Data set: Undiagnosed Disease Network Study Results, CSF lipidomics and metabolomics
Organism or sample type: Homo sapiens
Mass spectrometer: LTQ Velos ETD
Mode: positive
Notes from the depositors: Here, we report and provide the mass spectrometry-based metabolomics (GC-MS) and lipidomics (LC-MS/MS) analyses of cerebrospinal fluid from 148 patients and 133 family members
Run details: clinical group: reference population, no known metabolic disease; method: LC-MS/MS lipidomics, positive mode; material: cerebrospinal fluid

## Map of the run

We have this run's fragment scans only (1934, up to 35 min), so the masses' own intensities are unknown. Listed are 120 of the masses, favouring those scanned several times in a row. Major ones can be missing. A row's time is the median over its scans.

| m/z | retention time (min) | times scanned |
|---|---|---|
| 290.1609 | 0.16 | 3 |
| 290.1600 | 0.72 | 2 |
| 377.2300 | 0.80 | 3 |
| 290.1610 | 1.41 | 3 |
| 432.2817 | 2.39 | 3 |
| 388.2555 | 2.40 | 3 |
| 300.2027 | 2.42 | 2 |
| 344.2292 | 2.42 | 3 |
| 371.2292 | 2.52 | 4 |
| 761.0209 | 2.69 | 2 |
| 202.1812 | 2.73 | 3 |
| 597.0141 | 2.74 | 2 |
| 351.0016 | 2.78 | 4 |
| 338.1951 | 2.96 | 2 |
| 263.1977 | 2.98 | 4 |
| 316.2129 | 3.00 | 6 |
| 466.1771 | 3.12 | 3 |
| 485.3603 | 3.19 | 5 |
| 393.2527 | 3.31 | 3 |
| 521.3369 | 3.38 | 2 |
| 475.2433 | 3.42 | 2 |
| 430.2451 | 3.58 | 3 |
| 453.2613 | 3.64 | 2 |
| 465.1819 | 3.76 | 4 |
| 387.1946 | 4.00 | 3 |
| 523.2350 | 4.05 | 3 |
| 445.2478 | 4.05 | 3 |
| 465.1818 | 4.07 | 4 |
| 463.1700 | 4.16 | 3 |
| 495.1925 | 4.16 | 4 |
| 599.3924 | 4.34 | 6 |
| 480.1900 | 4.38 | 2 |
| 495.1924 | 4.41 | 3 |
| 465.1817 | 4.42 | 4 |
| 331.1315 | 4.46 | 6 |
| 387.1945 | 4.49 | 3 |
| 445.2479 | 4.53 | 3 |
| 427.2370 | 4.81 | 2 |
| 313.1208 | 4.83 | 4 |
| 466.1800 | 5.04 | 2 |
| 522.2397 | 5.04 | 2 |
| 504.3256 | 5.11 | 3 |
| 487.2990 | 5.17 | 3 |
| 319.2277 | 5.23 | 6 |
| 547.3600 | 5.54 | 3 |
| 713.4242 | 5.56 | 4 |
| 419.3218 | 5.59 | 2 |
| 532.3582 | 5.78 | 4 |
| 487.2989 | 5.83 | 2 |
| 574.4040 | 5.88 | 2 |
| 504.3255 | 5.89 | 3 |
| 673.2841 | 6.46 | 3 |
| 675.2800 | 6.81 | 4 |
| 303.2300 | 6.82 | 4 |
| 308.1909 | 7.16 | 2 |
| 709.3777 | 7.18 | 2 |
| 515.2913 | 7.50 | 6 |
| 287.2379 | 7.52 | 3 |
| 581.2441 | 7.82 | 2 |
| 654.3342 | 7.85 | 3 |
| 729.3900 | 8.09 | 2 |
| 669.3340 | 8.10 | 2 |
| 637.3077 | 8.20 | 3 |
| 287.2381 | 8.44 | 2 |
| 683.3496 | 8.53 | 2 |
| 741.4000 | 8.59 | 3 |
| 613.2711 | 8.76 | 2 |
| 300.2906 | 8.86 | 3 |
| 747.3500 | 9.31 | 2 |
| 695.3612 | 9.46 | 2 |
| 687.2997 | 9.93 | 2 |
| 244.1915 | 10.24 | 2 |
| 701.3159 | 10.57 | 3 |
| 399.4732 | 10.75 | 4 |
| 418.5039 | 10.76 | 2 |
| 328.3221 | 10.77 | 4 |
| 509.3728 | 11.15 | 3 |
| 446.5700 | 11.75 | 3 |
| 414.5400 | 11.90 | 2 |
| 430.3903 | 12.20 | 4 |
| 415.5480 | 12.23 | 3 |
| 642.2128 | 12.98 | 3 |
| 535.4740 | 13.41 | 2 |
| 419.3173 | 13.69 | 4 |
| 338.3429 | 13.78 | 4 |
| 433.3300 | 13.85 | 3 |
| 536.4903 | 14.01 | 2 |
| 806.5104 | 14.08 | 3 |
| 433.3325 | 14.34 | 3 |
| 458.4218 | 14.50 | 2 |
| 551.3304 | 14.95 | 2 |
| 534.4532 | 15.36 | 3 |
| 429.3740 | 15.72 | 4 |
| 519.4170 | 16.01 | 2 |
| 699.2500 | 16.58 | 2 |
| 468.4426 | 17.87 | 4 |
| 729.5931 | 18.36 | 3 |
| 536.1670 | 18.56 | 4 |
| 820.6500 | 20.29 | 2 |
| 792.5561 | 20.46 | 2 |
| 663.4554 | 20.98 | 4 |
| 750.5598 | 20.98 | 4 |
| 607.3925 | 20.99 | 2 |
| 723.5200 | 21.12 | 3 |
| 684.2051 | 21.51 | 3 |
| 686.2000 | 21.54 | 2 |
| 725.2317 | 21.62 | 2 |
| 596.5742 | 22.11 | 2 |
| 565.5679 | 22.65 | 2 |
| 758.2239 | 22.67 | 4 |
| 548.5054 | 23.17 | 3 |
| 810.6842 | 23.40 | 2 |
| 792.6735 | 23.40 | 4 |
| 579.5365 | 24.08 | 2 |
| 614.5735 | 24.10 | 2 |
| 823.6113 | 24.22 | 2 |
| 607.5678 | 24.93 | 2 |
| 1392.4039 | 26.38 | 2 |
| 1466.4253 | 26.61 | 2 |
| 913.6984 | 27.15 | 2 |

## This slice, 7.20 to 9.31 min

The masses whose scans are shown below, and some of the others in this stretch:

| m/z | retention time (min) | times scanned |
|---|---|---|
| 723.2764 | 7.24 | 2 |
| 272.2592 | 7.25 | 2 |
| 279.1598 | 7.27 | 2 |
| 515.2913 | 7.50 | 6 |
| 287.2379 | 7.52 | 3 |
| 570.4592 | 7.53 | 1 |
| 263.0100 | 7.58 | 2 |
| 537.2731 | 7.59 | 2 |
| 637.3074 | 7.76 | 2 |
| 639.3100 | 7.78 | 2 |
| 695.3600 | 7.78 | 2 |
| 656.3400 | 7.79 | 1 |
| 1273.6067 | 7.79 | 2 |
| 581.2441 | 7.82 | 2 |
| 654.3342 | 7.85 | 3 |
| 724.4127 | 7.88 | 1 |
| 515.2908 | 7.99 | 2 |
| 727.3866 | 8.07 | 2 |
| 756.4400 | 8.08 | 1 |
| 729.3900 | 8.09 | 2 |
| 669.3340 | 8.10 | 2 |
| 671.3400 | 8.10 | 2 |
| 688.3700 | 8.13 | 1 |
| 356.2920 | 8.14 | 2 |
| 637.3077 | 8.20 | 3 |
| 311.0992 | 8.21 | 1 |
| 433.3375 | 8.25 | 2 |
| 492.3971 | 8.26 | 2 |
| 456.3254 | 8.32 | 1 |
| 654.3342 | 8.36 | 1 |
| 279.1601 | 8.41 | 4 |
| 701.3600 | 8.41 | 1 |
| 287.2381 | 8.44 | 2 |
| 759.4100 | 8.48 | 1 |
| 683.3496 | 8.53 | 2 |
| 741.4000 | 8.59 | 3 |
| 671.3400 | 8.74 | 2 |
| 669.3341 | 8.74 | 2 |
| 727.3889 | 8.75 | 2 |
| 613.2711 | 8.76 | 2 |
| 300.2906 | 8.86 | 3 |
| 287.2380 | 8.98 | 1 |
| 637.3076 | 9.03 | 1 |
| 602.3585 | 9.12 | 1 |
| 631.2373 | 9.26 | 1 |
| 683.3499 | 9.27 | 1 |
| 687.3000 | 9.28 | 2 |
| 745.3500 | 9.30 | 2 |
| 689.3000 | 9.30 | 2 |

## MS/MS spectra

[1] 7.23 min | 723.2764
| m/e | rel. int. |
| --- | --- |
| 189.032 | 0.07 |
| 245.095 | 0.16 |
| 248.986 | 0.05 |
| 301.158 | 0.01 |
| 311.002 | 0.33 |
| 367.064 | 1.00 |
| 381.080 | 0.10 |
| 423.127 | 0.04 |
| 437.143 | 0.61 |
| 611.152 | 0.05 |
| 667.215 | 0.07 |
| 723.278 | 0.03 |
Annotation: Tentative formulas, best first: C40H44NaO11+, score 0.24.

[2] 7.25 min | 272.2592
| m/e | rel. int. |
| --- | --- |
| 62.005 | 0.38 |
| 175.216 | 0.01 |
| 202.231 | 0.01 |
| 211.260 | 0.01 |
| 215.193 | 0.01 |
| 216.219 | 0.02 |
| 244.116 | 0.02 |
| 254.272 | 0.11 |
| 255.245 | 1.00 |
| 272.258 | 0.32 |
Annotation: Ion formula probably C16H34NO2+. Much of the strong signal is not assigned to this ion.

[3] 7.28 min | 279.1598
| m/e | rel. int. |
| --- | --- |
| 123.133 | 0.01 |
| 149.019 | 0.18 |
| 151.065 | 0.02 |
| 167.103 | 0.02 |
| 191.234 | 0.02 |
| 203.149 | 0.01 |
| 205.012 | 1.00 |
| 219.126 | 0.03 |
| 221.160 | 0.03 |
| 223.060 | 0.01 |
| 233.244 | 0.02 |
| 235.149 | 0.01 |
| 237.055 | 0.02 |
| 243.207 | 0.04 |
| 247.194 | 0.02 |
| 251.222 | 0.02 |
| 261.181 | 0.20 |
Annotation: The ion is C16H23O4+. This scan alone may not settle the call. Much of the strong signal is not assigned to this ion.

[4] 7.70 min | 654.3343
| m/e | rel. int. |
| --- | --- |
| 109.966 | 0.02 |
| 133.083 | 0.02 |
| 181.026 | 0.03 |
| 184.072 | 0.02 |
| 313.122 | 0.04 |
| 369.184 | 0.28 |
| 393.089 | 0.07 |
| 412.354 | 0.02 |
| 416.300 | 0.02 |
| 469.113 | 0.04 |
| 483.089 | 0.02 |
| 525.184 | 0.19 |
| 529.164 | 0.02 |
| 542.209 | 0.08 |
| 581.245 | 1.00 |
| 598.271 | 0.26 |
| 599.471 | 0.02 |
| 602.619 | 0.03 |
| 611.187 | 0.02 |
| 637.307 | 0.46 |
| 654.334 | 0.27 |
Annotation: Neutral losses: NH3 to 637.307, C4H8 to 598.271.

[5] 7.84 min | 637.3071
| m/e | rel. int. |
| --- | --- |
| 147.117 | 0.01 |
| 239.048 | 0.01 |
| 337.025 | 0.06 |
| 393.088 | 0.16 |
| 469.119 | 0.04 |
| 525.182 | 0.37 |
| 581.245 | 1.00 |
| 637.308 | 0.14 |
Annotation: Ion formula probably C33H51O8P2+. This ion alone may not settle the call. Estimated probability 0.61.

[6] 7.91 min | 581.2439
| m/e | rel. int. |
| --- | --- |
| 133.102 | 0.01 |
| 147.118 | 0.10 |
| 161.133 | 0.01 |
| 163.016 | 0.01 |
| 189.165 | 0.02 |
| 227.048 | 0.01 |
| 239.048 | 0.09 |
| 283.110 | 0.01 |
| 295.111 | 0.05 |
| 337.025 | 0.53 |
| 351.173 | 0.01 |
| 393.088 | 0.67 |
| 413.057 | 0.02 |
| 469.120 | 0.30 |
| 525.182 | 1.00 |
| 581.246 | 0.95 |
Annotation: Tentative formulas, best first: C25H41O15+, score 0.63. The first would be C25H40O15 as [M+H]+. Neutral losses: C4H8 to 525.182. Small ions: 147.118 C11H15+.

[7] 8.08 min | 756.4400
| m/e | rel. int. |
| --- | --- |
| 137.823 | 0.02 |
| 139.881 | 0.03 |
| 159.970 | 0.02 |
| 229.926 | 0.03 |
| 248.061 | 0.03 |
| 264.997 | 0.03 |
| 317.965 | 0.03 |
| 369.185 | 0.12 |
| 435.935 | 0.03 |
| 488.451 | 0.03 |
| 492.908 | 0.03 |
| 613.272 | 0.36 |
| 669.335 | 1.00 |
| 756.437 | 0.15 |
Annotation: Tentative formulas, best first: C35H66NO16+, score 0.24.

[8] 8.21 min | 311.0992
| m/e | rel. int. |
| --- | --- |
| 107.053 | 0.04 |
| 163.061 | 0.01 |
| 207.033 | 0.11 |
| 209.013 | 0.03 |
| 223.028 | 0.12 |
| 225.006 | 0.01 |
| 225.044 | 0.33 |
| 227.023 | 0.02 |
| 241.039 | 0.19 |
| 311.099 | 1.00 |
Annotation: Reads as siloxane background ion. Estimated probability 0.95.

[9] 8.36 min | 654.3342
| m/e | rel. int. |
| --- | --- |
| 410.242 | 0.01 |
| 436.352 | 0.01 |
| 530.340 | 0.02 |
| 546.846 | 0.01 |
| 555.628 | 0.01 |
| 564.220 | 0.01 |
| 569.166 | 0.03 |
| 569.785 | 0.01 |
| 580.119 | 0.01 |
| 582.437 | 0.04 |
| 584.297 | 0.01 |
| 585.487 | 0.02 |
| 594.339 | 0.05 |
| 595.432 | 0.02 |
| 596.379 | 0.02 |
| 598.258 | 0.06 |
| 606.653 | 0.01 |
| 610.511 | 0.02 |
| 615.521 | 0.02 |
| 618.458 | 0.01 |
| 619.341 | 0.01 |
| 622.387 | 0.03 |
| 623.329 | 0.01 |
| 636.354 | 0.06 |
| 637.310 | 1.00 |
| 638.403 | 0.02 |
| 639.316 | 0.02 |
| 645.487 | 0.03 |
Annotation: Tentative formulas, best first: C42H44N3O4+, score 0.45; C35H48N3O9+, score 0.20. Neutral losses: NH3 to 637.310.

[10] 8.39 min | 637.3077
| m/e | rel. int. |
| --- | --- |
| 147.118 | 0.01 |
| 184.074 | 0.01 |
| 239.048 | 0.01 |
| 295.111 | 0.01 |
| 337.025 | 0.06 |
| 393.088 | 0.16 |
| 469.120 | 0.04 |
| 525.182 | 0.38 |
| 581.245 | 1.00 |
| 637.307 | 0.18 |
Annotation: Tentative formulas, best first: C29H49O15+, score 0.47. Neutral losses: C4H8 to 581.245.

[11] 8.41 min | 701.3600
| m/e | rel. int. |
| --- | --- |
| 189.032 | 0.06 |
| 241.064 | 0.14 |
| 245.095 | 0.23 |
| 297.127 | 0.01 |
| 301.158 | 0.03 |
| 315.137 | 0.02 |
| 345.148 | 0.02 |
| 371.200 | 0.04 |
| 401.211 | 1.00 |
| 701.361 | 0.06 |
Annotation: Ion formula probably C35H59O10P2+. Estimated probability 0.75.

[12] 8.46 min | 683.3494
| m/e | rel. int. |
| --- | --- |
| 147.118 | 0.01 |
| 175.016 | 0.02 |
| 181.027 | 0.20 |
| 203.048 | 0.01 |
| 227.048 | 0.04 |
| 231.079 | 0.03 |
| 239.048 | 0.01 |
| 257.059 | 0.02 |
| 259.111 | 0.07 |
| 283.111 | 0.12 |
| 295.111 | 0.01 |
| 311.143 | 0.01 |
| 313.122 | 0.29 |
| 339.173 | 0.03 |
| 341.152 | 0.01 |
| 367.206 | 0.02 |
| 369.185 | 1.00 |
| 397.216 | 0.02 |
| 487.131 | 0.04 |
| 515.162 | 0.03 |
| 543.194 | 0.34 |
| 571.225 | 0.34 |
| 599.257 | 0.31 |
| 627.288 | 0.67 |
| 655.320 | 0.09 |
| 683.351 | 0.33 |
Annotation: Ion formula probably C35H57O9P2+. This ion alone may not settle the call. Estimated probability 0.71.

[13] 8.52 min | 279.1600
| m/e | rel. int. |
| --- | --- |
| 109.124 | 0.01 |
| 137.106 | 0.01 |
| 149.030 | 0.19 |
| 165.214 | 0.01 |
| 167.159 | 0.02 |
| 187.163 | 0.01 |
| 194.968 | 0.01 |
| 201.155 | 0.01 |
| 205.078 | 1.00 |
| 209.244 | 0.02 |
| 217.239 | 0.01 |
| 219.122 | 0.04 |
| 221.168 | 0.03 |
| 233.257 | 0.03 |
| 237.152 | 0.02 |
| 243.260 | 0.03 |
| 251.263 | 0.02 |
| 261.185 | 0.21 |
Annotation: The ion is C16H23O4+. This scan alone may not settle the call. Much of the strong signal is not assigned to this ion.

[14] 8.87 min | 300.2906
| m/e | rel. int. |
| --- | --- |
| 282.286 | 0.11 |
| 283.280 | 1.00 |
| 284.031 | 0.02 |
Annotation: The ion is C18H38NO2+. Much of the strong signal is not assigned to this ion.

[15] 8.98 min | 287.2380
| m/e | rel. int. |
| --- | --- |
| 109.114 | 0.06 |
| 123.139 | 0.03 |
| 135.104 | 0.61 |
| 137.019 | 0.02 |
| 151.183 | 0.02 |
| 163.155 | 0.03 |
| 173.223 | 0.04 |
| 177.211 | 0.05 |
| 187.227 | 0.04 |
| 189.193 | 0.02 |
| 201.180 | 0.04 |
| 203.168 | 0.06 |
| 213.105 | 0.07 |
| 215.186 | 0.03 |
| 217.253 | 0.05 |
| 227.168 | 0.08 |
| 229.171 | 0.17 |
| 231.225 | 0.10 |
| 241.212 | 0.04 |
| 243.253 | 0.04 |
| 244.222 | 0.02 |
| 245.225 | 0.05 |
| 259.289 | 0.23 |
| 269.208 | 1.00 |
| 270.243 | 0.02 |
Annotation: The ion is C20H31O+. This scan alone may not settle the call.

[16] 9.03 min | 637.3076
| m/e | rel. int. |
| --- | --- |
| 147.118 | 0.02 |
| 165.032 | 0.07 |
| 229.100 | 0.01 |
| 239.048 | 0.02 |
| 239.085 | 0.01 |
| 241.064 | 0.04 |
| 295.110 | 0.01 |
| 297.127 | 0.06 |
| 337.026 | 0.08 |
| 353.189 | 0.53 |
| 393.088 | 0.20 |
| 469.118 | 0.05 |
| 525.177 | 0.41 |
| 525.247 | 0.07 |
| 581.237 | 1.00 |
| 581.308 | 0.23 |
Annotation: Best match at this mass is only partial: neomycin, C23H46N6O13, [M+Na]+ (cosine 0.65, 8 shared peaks).

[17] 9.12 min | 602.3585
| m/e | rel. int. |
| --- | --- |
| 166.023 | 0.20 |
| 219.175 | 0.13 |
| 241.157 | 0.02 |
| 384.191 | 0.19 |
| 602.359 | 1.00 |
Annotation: Fragment formulas: 219.175 C15H23O+, 166.023 C4H5N3NaO3+. Likely Cn1c(=O)n(Cc2cc(C(C)(C)C)c(O)c(C(C)(C)C)c2)c(=O)n(Cc2cc(C(C)(C)C)c(O)c(C(C)(C)C)c2)c1=O (C34H49N3O5, [M+Na]+). Estimated probability 0.77. Class: Benzene and substituted derivatives.
Chance of each structure for C34H49N3O5 [M+Na]+: Cn1c(=O)n(Cc2cc(C(C)(C)C)c(O)c(C(C)(C)C)c2)c(=O)n(Cc2cc(C(C)(C)C)c(O)c(C(C)(C)C)c2)c1=O, p=0.77 | something else, p=0.23

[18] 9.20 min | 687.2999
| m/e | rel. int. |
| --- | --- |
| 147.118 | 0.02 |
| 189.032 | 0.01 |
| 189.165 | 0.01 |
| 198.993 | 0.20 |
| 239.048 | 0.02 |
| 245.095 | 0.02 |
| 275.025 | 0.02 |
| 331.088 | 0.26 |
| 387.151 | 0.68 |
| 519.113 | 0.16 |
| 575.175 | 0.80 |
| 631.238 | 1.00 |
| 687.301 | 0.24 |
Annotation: Tentative formulas, best first: C29H52O16P+, score 0.26. Neutral losses: C4H8 to 631.238.

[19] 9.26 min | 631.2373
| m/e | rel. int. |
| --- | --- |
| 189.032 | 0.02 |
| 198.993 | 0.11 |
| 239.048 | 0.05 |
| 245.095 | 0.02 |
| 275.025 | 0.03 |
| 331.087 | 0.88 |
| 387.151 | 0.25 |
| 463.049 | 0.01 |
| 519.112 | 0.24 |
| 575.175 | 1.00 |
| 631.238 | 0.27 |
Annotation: Tentative formulas, best first: C25H44O16P+, score 0.30. Neutral losses: C4H8 to 575.175.

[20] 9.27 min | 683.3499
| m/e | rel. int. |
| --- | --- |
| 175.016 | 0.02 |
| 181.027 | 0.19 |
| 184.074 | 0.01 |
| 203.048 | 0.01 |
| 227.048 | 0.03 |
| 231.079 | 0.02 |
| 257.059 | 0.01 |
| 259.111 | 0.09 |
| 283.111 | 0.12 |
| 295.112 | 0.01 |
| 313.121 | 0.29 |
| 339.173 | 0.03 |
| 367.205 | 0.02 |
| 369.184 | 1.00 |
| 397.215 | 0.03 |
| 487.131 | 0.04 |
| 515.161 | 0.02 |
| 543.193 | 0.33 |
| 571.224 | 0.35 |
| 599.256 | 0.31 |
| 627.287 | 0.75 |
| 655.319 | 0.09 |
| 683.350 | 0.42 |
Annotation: Ion formula probably C35H57O9P2+. This ion alone may not settle the call. Estimated probability 0.56.

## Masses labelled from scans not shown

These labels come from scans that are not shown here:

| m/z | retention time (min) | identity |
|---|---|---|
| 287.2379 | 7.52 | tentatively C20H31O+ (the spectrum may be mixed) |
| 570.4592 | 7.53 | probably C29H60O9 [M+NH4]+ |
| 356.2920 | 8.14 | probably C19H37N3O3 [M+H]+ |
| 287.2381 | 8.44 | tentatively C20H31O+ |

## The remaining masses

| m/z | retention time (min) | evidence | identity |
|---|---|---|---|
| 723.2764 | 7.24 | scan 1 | not assigned |
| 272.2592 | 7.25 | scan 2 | tentatively C16H34NO2+ (the spectrum may be mixed) |
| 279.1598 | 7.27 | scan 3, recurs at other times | probably C16H23O4+ (the spectrum may be mixed) (perhaps background, or a peak's tail) |
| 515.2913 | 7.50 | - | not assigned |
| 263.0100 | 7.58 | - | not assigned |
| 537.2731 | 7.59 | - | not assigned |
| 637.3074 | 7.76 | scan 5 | tentatively C33H51O8P2+ |
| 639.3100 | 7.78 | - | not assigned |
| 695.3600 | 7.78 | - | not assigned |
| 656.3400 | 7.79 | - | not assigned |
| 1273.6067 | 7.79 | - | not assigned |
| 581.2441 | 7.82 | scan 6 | not assigned |
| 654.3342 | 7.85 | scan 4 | not assigned |
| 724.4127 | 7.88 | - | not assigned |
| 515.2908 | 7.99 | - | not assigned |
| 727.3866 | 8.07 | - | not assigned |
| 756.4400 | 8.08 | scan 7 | not assigned |
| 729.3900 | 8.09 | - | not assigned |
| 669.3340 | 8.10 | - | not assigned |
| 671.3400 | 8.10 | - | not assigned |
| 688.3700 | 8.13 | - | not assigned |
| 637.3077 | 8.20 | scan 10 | not assigned |
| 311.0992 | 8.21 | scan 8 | probably a siloxane background ion |
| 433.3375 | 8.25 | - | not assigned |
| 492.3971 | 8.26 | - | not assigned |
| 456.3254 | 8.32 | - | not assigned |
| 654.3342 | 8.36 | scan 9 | not assigned |
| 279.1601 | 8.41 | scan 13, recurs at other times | probably C16H23O4+ (the spectrum may be mixed) (perhaps background, or a peak's tail) |
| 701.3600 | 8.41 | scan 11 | tentatively C35H59O10P2+ |
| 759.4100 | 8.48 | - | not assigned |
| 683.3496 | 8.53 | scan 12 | tentatively C35H57O9P2+ |
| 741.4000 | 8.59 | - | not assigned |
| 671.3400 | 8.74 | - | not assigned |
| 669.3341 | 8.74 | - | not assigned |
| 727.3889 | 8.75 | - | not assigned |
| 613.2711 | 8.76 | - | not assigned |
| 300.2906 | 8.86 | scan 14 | probably C18H38NO2+ (the spectrum may be mixed) |
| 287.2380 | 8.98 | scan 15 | probably C20H31O+ |
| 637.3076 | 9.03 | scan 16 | not assigned |
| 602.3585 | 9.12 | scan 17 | likely Cn1c(=O)n(Cc2cc(C(C)(C)C)c(O)c(C(C)(C)C)c2)c(=O)n(Cc2cc(C(C)(C)C)c(O)c(C(C)(C)C)c2)c1=O, C34H49N3O5 [M+Na]+, usually a lab contaminant |
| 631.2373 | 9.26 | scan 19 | not assigned |
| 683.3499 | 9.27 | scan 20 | tentatively C35H57O9P2+ |
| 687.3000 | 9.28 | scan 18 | not assigned |
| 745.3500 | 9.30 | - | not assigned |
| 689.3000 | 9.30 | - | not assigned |